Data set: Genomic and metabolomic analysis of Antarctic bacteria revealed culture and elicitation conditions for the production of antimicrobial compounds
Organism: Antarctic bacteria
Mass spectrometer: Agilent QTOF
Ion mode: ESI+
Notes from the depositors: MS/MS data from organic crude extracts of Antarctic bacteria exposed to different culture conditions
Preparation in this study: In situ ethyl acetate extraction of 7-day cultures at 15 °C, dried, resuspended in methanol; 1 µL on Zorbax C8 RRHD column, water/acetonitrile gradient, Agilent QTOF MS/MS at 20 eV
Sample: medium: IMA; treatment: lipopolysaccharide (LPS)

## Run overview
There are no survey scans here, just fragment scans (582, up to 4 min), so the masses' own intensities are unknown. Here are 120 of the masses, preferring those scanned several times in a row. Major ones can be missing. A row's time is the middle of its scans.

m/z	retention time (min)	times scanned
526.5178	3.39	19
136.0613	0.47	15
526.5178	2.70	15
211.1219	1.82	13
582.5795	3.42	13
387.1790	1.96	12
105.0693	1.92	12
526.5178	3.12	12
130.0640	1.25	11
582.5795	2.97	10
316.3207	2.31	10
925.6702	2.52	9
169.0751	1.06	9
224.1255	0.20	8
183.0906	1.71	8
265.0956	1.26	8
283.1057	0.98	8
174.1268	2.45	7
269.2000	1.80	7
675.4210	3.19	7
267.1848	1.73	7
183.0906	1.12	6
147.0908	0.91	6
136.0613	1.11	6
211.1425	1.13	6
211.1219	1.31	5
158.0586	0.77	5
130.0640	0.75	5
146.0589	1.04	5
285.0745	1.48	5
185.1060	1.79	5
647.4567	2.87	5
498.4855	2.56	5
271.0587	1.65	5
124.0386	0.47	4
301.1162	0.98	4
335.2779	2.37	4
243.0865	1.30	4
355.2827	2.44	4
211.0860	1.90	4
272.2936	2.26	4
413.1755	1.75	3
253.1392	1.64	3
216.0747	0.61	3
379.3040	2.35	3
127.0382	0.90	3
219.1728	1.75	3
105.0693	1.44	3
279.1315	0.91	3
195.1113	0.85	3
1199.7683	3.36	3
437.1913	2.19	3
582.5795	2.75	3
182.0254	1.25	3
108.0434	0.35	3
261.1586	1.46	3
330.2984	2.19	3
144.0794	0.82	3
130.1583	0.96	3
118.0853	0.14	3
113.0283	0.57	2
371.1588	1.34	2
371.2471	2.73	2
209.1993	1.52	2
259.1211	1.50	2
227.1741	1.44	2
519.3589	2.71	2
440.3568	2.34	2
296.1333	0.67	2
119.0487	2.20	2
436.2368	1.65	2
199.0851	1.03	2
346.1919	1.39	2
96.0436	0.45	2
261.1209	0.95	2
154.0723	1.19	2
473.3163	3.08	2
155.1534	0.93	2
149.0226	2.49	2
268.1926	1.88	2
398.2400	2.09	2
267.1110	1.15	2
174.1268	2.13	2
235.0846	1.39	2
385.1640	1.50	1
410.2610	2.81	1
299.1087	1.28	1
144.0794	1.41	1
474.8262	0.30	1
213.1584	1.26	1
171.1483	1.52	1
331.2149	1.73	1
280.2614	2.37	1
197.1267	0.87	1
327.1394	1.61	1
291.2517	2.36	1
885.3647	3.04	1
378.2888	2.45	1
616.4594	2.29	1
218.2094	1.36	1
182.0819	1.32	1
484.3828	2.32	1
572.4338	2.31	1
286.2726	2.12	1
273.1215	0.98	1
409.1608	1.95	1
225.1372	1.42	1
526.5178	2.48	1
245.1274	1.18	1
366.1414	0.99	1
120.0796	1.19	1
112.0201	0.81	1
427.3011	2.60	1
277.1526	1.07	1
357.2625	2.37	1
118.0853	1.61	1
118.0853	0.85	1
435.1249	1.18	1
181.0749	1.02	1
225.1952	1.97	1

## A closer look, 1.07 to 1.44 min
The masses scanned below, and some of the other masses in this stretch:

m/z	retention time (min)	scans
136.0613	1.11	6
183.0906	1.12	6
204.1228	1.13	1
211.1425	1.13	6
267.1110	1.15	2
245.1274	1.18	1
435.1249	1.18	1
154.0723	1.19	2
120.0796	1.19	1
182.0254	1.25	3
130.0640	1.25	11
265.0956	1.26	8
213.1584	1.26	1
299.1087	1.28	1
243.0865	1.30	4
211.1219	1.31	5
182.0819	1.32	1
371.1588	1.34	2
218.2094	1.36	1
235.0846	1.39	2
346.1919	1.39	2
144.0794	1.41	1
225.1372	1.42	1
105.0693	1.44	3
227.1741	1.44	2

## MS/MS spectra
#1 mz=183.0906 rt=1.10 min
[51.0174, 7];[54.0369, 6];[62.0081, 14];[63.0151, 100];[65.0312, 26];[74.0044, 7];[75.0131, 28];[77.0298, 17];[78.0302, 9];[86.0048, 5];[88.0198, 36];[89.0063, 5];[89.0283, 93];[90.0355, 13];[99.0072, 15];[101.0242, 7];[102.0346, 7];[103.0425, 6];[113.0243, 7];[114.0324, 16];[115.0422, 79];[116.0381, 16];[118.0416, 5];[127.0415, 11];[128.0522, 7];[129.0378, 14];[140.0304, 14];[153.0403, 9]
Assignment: Ion formula probably C12H11N2+. This scan alone may not settle the call. Much of the strong signal is not assigned to this ion.

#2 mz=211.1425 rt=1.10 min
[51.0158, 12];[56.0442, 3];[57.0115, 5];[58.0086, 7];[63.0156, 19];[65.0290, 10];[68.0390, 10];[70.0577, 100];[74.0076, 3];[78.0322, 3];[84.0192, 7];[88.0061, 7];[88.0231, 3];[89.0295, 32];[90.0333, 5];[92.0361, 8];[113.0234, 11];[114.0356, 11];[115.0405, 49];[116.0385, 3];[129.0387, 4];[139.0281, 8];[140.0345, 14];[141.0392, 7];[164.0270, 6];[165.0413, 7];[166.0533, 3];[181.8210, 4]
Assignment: Ion formula probably C11H19N2O2+. This scan alone may not settle the call. Much of the strong signal is not assigned to this ion.

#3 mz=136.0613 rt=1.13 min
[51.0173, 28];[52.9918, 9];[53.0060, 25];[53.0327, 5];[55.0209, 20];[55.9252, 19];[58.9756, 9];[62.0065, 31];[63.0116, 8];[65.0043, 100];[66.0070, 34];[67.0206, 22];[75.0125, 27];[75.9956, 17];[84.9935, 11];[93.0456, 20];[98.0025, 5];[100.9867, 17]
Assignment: Ion formula probably C5H6N5+. This scan alone may not settle the call. Much of the strong signal is not assigned to this ion.

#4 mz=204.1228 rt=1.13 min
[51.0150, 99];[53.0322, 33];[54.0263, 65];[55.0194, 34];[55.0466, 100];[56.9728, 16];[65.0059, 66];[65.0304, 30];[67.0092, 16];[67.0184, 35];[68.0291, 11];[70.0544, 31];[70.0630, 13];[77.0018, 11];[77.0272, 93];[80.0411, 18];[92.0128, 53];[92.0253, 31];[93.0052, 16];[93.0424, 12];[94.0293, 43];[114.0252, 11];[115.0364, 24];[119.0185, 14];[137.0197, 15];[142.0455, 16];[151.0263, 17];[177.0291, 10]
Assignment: Ion formula probably C10H14N5+. This scan alone may not settle the call. Much of the strong signal is not assigned to this ion.

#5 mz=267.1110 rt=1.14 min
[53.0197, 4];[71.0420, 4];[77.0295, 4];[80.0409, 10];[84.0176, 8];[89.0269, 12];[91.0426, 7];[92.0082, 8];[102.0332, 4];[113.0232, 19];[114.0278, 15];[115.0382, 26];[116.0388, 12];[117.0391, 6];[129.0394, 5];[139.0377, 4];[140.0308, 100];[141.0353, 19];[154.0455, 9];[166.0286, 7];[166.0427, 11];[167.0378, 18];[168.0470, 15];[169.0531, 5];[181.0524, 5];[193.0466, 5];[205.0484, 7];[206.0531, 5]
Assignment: Ion formula probably C14H16N2NaO2+. Another ion of the same compound would help confirm this. Much of the strong signal is not assigned to this ion.

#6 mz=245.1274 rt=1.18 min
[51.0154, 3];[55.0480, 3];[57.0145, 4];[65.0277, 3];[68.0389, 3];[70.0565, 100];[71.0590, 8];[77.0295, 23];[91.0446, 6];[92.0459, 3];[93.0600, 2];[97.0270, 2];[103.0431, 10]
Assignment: Ion formula probably C14H17N2O2+. This scan alone may not settle the call. Much of the strong signal is not assigned to this ion.

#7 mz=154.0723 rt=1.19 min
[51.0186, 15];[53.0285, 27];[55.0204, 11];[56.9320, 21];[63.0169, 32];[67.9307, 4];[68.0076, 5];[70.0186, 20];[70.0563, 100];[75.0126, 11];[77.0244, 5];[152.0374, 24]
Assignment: Ion formula probably C5H8N5O+. Another ion of the same compound would help confirm this. Much of the strong signal is not assigned to this ion.

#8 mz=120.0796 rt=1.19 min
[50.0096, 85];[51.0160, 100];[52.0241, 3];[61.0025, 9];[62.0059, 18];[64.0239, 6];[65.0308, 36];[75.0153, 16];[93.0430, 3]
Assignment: Ion formula probably C8H10N+. Much of the strong signal is not assigned to this ion.

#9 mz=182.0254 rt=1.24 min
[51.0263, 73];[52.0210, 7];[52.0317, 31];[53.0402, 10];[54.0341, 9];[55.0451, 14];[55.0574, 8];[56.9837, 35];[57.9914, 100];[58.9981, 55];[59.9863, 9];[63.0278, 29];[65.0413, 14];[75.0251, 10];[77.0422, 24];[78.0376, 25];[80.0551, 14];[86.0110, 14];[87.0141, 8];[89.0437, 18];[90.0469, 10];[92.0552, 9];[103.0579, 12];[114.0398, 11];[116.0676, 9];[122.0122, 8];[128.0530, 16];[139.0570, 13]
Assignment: Ion formula probably C8H8NO2S+. This scan alone may not settle the call. Much of the strong signal is not assigned to this ion.

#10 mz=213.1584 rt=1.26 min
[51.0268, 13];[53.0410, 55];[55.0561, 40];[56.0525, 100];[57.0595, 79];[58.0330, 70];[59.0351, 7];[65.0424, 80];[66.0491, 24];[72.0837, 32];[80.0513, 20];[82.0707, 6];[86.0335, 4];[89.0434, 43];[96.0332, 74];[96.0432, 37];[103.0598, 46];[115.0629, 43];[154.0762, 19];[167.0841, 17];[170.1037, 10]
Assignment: Ion formula C11H21N2O2+; adduct and structure open. This scan alone may not settle the call. Much of the strong signal is not assigned to this ion.

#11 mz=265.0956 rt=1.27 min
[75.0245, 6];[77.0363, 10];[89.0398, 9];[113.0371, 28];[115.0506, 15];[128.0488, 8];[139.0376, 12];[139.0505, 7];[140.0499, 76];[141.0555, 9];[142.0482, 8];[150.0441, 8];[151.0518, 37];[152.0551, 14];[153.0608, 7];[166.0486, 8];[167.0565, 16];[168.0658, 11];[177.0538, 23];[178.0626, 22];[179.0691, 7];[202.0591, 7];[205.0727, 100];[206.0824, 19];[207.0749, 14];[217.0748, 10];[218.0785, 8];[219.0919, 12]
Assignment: Ion formula C16H13N2O2+; adduct and structure open. This scan alone may not settle the call. Much of the strong signal is not assigned to this ion.

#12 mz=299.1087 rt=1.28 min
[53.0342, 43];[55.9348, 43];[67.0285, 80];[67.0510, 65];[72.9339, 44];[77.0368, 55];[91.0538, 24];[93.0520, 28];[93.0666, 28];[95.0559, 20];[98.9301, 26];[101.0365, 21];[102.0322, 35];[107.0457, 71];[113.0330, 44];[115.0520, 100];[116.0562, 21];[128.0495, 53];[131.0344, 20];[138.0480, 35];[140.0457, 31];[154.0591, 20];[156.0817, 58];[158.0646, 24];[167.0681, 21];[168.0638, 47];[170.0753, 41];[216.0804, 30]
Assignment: Losses from the precursor: C5H8O4 to 167.0681. By mass alone: 128.0495 C9H6N+, 113.0330 C4H5N2O2+, 67.0285 C3H3N2+. Formula: undetermined. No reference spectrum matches.

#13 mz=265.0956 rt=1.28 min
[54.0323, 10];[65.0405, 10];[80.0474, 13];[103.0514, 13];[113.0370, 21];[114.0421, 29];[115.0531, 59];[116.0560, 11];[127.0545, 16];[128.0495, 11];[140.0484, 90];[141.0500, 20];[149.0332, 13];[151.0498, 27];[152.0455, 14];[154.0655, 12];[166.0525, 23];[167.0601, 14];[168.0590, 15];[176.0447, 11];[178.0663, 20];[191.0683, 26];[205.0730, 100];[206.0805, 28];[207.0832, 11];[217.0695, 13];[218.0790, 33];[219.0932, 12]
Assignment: Likely formula C16H12N2O2 ([M+H]+, ion C16H13N2O2+). Confidence 0.95.
Ranked candidates for C16H12N2O2 [M+H]+: Perlolyrine, OCc1ccc(-c2nccc3c2[nH]c2ccccc23)o1 (21%); 2-(1H-indolizino[8,7-b]indol-2-yl)acetic acid, O=C(O)CC1=Cn2ccc3c4ccccc4nc-3c2C1 (7%); [2-(9H-pyrido[3,4-b]indol-1-yl)furan-3-yl]methanol, OCc1ccoc1-c1nccc2c1[nH]c1ccccc12 (3%); none of these (69%)
Peak assignments: 54.0323 C3H4N+; 113.0370 C9H5+; 115.0531 C9H7+; 127.0545 C10H7+; 128.0495 C9H6N+; 140.0484 C10H6N+; 149.0332 C7H5N2O2+; 151.0498 C7H7N2O2+; 154.0655 C11H8N+; 167.0601 C11H7N2+; 178.0663 C13H8N+

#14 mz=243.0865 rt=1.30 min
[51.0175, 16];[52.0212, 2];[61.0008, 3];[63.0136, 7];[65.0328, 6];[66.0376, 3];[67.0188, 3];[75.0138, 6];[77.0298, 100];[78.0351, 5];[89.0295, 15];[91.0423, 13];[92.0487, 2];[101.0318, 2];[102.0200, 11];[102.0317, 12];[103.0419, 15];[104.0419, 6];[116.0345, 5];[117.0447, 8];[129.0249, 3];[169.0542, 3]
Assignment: Ion formula probably C12H11N4O2+. This scan alone may not settle the call. Much of the strong signal is not assigned to this ion.

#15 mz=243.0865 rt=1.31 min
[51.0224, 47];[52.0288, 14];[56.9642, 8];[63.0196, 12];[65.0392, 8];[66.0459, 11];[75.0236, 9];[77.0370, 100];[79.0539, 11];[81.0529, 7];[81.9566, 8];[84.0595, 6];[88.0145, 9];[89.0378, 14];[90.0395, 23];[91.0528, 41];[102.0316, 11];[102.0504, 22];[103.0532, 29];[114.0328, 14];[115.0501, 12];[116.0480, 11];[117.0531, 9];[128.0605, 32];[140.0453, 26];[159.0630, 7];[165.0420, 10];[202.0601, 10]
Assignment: [M+H]+ of C12H10N4O2; best candidate, uncertain: lumichrome, Cc1cc2nc3[nH]c(=O)[nH]c(=O)c3nc2cc1C. Confidence 0.58.
Ranked candidates for C12H10N4O2 [M+H]+: lumichrome, Cc1cc2nc3[nH]c(=O)[nH]c(=O)c3nc2cc1C (58%); none of these (42%)
Peak assignments: 51.0224 C4H3+; 65.0392 C5H5+; 77.0370 C6H5+; 79.0539 C6H7+; 89.0378 C7H5+; 91.0528 C7H7+; 103.0532 C8H7+; 115.0501 C4H7N2O2+; 116.0480 C8H6N+; 140.0453 C5H6N3O2+; 202.0601 C10H8N3O2+

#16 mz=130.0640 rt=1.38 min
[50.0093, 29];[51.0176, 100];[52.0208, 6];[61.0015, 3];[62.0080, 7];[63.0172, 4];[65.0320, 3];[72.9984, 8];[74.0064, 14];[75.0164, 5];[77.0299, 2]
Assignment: Ion formula probably C9H8N+. Much of the strong signal is not assigned to this ion.

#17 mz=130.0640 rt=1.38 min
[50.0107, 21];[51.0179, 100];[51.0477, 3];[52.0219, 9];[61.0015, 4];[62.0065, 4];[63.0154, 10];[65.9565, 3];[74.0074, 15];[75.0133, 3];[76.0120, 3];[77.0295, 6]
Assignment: Ion formula probably C9H8N+. Much of the strong signal is not assigned to this ion.

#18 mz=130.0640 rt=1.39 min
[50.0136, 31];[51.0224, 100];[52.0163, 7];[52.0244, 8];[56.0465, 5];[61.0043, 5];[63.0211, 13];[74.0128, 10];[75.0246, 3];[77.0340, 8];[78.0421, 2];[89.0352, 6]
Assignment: Ion formula C9H8N+; adduct and structure open. This scan alone may not settle the call. Confidence 0.98.
Peak assignments: 51.0224 C4H3+; 63.0211 C5H3+

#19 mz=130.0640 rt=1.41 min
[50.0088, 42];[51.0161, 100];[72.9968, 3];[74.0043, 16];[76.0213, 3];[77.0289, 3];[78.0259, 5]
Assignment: Ion formula probably C9H8N+. Much of the strong signal is not assigned to this ion.

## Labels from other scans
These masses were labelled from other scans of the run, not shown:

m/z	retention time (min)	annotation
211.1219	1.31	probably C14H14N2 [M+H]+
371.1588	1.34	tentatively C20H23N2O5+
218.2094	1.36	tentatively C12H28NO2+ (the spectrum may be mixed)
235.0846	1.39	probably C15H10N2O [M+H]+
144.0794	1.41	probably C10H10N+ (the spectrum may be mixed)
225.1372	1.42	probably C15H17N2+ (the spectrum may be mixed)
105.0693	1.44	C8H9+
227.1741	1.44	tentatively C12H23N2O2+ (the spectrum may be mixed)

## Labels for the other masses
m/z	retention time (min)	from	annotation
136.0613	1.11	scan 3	tentatively C5H6N5+ (the spectrum may be mixed)
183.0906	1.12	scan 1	tentatively C12H11N2+ (the spectrum may be mixed)
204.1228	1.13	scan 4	tentatively C10H14N5+ (the spectrum may be mixed)
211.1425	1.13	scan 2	tentatively C11H19N2O2+ (the spectrum may be mixed)
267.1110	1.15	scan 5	tentatively C14H16N2NaO2+ (the spectrum may be mixed)
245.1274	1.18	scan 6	tentatively C14H17N2O2+ (the spectrum may be mixed)
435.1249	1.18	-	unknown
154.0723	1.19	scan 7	tentatively C5H8N5O+ (the spectrum may be mixed)
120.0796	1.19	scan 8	tentatively C8H10N+ (the spectrum may be mixed)
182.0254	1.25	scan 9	tentatively C8H8NO2S+ (the spectrum may be mixed)
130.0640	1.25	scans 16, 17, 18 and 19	tentatively C9H8N+ (the spectrum may be mixed)
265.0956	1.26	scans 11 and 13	probably C16H12N2O2 [M+H]+
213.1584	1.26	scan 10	probably C11H21N2O2+ (the spectrum may be mixed)
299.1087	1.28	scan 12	unknown
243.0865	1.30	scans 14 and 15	tentatively lumichrome, C12H10N4O2 [M+H]+
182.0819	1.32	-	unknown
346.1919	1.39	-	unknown